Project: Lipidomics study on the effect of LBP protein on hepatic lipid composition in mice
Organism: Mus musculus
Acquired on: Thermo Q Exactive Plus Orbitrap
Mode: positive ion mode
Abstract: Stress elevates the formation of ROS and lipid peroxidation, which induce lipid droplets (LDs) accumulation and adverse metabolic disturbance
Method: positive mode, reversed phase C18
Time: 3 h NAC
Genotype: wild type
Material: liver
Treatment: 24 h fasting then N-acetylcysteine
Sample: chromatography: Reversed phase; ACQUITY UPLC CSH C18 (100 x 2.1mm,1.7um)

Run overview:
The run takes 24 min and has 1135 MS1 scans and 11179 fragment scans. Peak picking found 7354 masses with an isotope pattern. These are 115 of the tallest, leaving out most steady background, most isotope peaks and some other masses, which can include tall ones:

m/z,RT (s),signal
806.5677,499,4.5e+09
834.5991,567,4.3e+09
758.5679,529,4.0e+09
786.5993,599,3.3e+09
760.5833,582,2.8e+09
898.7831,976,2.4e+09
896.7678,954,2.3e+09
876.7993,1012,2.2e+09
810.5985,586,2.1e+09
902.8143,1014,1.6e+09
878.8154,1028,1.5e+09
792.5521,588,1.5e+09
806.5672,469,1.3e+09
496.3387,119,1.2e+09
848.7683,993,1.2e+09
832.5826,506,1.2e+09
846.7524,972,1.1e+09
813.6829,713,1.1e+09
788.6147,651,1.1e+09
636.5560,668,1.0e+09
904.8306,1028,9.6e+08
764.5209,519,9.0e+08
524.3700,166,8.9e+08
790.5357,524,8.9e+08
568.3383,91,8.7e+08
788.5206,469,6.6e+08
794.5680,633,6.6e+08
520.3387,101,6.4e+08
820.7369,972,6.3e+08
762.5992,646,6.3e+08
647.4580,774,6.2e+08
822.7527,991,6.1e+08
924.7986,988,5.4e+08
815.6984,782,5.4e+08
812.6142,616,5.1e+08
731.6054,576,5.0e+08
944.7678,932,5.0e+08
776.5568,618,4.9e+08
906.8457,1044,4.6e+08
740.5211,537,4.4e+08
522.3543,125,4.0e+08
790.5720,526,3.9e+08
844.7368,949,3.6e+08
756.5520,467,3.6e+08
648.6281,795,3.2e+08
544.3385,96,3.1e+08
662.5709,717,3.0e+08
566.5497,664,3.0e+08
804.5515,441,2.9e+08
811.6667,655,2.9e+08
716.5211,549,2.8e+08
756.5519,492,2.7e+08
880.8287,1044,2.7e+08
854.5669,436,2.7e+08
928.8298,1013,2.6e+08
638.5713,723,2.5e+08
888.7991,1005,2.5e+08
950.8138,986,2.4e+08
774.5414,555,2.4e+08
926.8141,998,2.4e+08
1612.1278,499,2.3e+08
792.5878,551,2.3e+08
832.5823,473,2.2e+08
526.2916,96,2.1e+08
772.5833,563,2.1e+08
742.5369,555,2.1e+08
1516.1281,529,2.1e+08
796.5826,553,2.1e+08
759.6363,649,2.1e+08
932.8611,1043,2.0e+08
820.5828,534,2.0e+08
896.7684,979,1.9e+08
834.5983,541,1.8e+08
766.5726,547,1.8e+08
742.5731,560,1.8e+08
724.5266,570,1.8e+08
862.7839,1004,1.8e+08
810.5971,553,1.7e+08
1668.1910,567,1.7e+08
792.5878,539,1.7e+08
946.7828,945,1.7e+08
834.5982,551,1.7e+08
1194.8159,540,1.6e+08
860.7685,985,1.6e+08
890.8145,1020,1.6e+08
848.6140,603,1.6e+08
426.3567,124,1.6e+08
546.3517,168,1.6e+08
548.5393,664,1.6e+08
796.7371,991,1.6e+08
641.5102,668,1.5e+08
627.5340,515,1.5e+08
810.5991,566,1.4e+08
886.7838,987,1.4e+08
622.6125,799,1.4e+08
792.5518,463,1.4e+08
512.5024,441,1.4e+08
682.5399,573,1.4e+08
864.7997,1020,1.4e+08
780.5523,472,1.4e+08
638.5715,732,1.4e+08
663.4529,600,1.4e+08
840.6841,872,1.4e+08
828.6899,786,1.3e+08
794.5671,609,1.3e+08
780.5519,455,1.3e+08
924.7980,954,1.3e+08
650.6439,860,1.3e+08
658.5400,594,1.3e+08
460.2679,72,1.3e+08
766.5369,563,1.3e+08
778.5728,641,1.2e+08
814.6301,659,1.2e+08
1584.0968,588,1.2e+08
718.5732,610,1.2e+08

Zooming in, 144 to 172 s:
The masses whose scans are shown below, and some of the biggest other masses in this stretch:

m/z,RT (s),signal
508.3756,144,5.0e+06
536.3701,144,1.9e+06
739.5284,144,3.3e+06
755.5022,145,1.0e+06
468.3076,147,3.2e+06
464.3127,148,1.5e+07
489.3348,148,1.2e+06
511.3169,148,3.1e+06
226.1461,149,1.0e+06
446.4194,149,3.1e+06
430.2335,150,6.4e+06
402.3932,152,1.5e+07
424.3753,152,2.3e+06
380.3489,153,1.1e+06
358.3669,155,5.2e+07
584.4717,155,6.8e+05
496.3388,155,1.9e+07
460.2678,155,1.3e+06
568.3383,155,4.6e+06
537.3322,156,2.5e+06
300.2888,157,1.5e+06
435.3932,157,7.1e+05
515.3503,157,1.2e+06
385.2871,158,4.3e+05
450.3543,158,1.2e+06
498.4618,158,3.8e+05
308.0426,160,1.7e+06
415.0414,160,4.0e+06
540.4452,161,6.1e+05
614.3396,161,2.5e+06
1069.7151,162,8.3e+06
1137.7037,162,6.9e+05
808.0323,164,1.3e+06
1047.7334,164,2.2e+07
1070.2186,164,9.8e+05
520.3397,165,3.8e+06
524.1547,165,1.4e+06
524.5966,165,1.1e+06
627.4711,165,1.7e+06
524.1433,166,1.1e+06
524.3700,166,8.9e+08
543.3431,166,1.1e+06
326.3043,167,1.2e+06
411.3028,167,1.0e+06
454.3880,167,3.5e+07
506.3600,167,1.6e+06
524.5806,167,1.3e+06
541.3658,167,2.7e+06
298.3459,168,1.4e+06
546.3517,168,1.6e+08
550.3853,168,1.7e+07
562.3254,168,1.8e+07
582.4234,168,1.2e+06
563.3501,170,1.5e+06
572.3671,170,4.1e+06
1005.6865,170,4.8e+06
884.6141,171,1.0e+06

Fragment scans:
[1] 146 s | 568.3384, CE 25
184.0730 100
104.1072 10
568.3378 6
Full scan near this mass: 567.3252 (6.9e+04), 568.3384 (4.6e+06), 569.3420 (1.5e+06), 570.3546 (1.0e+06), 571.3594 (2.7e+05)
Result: Lipid: LPC 22:6 (C30H50NO7P, [M+H]+).
Annotated peaks: 104.1072 C5H14NO+; 184.0730 C5H15NO4P+; 568.3378 precursor

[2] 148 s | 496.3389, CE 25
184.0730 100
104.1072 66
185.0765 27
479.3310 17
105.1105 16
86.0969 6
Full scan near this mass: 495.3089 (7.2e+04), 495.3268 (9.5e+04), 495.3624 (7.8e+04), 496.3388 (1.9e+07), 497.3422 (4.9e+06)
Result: [M+H]+ of LPC 16:0, C24H50NO7P (rule-based lipid annotation).
Annotated peaks: 86.0969 C5H12N+; 104.1072 C5H14NO+; 184.0730 C5H15NO4P+

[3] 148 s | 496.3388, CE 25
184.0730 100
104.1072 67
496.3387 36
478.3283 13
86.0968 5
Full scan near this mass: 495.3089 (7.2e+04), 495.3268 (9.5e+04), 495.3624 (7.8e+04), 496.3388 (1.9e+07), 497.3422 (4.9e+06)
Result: Lipid: LPC 16:0 (C24H50NO7P, [M+H]+). The spectrum gives chain length, not branching or attachment site.
Annotated peaks: 86.0968 C5H12N+; 104.1072 C5H14NO+; 184.0730 C5H15NO4P+; 478.3283 C24H49NO6P+ (H2O lost); 496.3387 precursor

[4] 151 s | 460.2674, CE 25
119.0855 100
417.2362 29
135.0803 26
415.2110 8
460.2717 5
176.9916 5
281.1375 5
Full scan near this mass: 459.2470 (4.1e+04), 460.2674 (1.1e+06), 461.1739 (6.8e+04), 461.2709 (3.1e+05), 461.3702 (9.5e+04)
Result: Low-mass fragments fit 119.0855 C9H11+. Formula: undetermined. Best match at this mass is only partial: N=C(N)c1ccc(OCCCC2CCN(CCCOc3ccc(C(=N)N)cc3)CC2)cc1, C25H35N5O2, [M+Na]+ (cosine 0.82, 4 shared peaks).

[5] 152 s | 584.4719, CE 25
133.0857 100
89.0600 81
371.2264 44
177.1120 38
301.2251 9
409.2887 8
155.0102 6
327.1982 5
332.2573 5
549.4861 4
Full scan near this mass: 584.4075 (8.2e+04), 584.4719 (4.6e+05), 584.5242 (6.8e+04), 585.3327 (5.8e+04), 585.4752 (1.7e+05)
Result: [M+NH4]+ of C30H62O9; a weak lead is CCCCCCCCCCCCCCOCCOCCOCCOCCOCCOCCOCCOCCO or something close to it. Likely class: Organooxygen compounds.
Annotated peaks: 89.0600 C4H9O2+; 133.0857 C6H13O3+; 177.1120 C8H17O4+

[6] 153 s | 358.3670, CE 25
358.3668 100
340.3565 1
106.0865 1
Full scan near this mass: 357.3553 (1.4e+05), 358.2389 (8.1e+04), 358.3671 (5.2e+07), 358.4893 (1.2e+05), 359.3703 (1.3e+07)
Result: The ion is C22H48NO2+.
Annotated peaks: 340.3565 C22H46NO+ (H2O lost); 358.3668 precursor

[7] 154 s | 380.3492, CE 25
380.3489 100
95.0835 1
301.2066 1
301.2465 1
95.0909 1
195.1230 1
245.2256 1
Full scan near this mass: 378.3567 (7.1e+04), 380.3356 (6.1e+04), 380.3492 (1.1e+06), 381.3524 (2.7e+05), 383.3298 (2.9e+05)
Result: The ion is C22H47NNaO2+. This ion alone may not settle the call.

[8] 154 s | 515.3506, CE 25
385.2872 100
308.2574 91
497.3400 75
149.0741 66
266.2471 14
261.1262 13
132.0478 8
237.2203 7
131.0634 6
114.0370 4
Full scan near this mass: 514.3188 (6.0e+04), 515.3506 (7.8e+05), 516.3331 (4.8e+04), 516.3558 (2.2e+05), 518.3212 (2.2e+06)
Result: C27H51N2O5S+; most likely C27H50N2O5S as [M+H]+. No structure assigned. Likely class: Fatty Acyls.
Candidates for C27H50N2O5S [M+H]+, with the chance of each: CCCCCCC=CCCCCCCCC(=O)SCCNC(=O)CCNC(=O)C(O)C(C)(C)CO (in silico): 0.17; something else: 0.83
Annotated peaks: 114.0370 C5H8NS+; 131.0634 C5H11N2S+; 132.0478 C5H10NOS+; 149.0741 C5H13N2OS+; 261.1262 C11H21N2O3S+; 266.2471 C17H32NO+; 385.2872 C24H37N2O2+; 497.3400 C27H49N2O4S+ (H2O lost)

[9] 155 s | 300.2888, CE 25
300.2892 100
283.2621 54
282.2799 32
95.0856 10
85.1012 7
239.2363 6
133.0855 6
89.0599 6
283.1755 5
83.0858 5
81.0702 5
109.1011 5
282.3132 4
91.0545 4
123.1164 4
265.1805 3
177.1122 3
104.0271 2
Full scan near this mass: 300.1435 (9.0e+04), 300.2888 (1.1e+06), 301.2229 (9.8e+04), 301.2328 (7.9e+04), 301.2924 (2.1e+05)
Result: The ion is C18H38NO2+. Likely class: Organonitrogen compounds.
Annotated peaks: 81.0702 C6H9+; 83.0858 C6H11+; 85.1012 C6H13+; 91.0545 C7H7+; 95.0856 C7H11+; 109.1011 C8H13+; 123.1164 C9H15+; 239.2363 C16H31O+ (C2H7NO lost); 282.2799 C18H36NO+ (H2O lost); 300.2892 precursor

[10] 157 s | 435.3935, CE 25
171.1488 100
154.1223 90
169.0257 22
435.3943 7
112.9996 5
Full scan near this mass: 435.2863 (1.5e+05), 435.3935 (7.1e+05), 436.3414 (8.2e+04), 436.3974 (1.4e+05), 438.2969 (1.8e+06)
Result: The ion is C27H51N2O2+.
Annotated peaks: 154.1223 C9H16NO+; 171.1488 C9H19N2O+; 435.3943 precursor

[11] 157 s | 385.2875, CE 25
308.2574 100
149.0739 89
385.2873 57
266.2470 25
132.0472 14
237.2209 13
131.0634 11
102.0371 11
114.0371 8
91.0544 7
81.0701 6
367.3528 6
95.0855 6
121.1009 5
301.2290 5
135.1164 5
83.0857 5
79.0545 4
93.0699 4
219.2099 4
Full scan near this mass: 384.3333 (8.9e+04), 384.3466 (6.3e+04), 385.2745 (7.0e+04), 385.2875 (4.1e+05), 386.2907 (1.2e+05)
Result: Comes out with scan 8, whose fragments include this mass, so it may be a piece broken off in the ion source. From this scan alone: Low-mass fragments fit 135.1164 C10H15+, 121.1009 C9H13+, 95.0855 C7H11+, 91.0544 C7H7+, 83.0857 C6H11+, 81.0701 C6H9+. Formula: undetermined. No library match.

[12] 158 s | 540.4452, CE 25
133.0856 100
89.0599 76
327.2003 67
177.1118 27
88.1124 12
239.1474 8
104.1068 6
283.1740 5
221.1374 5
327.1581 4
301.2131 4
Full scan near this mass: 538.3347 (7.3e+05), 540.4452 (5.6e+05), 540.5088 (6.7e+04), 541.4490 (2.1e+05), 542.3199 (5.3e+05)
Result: C28H62NO8+; most likely C28H58O8 as [M+NH4]+. No structure assigned. Likely class: Organooxygen compounds.
Candidates for C28H58O8 [M+NH4]+, with the chance of each: CCCCCCCCCCCCCCOCCOCCOCCOCCOCCOCCOCCO: 0.53; something else: 0.47

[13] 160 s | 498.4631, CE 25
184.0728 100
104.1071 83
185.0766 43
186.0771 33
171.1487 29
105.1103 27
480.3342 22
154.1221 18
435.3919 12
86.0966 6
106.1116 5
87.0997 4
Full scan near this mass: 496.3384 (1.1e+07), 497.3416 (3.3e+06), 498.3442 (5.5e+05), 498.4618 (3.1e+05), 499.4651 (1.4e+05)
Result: Low-mass fragments fit 104.1071 C5H14NO+, 86.0966 C5H12N+. Possible markers: 104.1071 (choline). Formula: undetermined. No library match. The spectrum may be mixed.

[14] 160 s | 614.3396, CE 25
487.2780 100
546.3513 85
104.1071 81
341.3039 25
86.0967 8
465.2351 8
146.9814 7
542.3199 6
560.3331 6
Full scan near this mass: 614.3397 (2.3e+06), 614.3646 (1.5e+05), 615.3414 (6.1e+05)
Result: Low-mass fragments fit 104.1071 C5H14NO+, 86.0967 C5H12N+. Possible markers: 104.1071 (choline). Formula: undetermined. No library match.

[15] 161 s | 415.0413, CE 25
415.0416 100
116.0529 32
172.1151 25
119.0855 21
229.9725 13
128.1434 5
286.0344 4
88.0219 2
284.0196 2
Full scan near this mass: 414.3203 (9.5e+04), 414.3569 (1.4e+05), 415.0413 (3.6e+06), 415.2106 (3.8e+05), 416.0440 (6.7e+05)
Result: Low-mass fragments fit 128.1434 C8H18N+, 119.0855 C9H11+. Formula: undetermined. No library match.

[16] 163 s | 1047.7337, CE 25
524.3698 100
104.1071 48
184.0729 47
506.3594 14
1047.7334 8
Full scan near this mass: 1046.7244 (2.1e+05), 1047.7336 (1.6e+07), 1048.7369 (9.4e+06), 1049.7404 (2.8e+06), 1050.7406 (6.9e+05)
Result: The ion is C52H109N2O14P2+. Likely class: Glycerophospholipids.
Annotated peaks: 104.1071 C5H14NO+; 184.0729 C5H15NO4P+; 506.3594 C26H53NO6P+; 1047.7334 precursor

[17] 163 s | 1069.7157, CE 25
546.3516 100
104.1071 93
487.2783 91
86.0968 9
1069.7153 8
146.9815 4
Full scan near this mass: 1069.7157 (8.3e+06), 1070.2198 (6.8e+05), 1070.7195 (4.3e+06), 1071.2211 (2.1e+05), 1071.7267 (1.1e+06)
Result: The ion is C52H108N2NaO14P2+. Likely class: Glycerophospholipids.
Annotated peaks: 86.0968 C5H12N+; 104.1071 C5H14NO+; 146.9815 C2H5NaO4P+; 1069.7153 precursor

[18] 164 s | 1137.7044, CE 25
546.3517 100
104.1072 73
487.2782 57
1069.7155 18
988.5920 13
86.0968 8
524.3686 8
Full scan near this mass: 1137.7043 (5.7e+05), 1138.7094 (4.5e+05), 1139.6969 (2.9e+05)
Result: Low-mass fragments fit 104.1072 C5H14NO+, 86.0968 C5H12N+. Possible markers: 104.1072 (choline). Formula: undetermined. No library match.

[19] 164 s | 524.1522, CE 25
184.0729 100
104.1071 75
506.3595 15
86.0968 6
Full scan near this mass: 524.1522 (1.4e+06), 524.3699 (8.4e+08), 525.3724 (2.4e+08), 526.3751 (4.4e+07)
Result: Low-mass fragments fit 104.1071 C5H14NO+, 86.0968 C5H12N+. Possible markers: 104.1071 (choline). Candidate ion formulas, none certain: C25H27NNaO10+, score 0.39. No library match. The spectrum may be mixed.

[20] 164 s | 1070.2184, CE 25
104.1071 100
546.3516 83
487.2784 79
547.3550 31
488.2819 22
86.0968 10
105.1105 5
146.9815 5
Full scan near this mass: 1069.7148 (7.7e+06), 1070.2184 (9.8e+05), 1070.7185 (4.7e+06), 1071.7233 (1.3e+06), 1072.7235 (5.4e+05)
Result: Low-mass fragments fit 104.1071 C5H14NO+, 86.0968 C5H12N+. Possible markers: 104.1071 (choline). Formula: undetermined. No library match.

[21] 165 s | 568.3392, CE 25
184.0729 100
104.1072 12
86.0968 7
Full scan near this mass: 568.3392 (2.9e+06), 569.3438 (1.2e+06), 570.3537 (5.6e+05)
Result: Probably LPC 22:6, C30H50NO7P, as [M+H]+.
Annotated peaks: 86.0968 C5H12N+; 104.1072 C5H14NO+; 184.0729 C5H15NO4P+

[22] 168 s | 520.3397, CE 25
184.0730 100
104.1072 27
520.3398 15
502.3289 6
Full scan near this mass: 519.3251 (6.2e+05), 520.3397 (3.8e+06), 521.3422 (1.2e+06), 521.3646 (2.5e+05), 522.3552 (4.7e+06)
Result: Lipid: LPC 18:2 (C26H50NO7P, [M+H]+). Double-bond position and branching are not determined.
Annotated peaks: 104.1072 C5H14NO+; 184.0730 C5H15NO4P+; 502.3289 C26H49NO6P+ (H2O lost); 520.3398 precursor

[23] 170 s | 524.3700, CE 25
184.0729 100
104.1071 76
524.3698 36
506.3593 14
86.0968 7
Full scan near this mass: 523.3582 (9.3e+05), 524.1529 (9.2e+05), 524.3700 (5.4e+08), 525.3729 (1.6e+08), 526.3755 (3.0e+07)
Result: LPC 18:0, C26H54NO7P, [M+H]+; lysophosphatidylcholine by its class-specific fragments. The spectrum gives chain length, not branching or attachment site.
Annotated peaks: 86.0968 C5H12N+; 104.1071 C5H14NO+; 184.0729 C5H15NO4P+; 506.3593 C26H53NO6P+ (H2O lost); 524.3698 precursor

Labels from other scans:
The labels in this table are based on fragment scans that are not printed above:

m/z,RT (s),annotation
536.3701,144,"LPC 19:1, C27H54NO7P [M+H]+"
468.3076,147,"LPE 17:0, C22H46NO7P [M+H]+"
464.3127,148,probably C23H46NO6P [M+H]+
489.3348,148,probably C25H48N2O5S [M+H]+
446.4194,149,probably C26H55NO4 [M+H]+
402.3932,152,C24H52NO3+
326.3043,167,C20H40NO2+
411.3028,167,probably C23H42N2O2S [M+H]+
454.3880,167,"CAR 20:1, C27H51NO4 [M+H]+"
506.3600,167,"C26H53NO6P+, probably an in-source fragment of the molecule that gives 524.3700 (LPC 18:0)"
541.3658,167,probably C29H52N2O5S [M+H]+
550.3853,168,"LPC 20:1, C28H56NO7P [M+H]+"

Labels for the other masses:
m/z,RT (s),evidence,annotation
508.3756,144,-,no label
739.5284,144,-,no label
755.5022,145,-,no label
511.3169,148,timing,probably [M+Na]+ of the molecule that gives 489.3348 (C25H48N2O5S)
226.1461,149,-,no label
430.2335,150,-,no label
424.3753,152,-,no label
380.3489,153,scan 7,probably C22H47NNaO2+
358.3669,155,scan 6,C22H48NO2+
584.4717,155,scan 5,"tentatively CCCCCCCCCCCCCCOCCOCCOCCOCCOCCOCCOCCOCCO or an isomer, C30H62O9 [M+NH4]+, usually a lab contaminant"
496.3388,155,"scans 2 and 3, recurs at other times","LPC 16:0, C24H50NO7P [M+H]+ (perhaps background, or a peak's tail)"
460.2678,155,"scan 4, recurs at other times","no label (perhaps background, or a peak's tail)"
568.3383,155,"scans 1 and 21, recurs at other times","LPC 22:6, C30H50NO7P [M+H]+ (perhaps background, or a peak's tail)"
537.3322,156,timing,probably [M+Na]+ of the molecule that gives 515.3503 (C27H50N2O5S)
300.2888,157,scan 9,C18H38NO2+
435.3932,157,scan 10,C27H51N2O2+
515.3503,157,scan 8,probably C27H50N2O5S [M+H]+
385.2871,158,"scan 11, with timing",probably an in-source fragment of the molecule that gives 515.3503 (C27H50N2O5S)
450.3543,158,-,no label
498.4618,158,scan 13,no label
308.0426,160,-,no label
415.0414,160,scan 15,no label
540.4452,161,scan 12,probably C28H58O8 [M+NH4]+
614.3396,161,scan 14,no label
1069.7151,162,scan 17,C52H108N2NaO14P2+
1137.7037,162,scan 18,no label
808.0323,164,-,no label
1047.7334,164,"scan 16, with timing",probably [2M+H]+ of the molecule that gives 524.3700 (LPC 18:0)
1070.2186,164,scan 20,no label
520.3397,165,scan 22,"LPC 18:2, C26H50NO7P [M+H]+"
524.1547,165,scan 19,no label
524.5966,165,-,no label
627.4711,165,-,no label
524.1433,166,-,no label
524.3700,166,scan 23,"LPC 18:0, C26H54NO7P [M+H]+"
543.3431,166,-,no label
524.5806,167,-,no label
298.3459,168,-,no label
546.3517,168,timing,probably [M+Na]+ of the molecule that gives 524.3700 (LPC 18:0)
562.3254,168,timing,probably [M+K]+ of the molecule that gives 524.3700 (LPC 18:0)
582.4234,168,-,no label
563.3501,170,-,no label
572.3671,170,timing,probably [M+Na]+ of the molecule that gives 550.3853 (LPC 20:1)
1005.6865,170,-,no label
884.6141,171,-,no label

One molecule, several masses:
- At 148 s, 2 masses probably come from one molecule, C25H48N2O5S: 489.3348 [M+H]+ and 511.3169 [M+Na]+.
- At 157 s, 3 masses probably come from one molecule, C27H50N2O5S: 515.3503 [M+H]+, 537.3322 [M+Na]+ and 385.2871 fragment.
- At 166 s, 5 masses probably come from one molecule, LPC 18:0 (C26H54NO7P): 524.3700 [M+H]+, 546.3517 [M+Na]+, 562.3254 [M+K]+, 1047.7334 [2M+H]+ and 506.3600 fragment.
- At 168 s, 2 masses probably come from one molecule, LPC 20:1 (C28H56NO7P): 550.3853 [M+H]+ and 572.3671 [M+Na]+.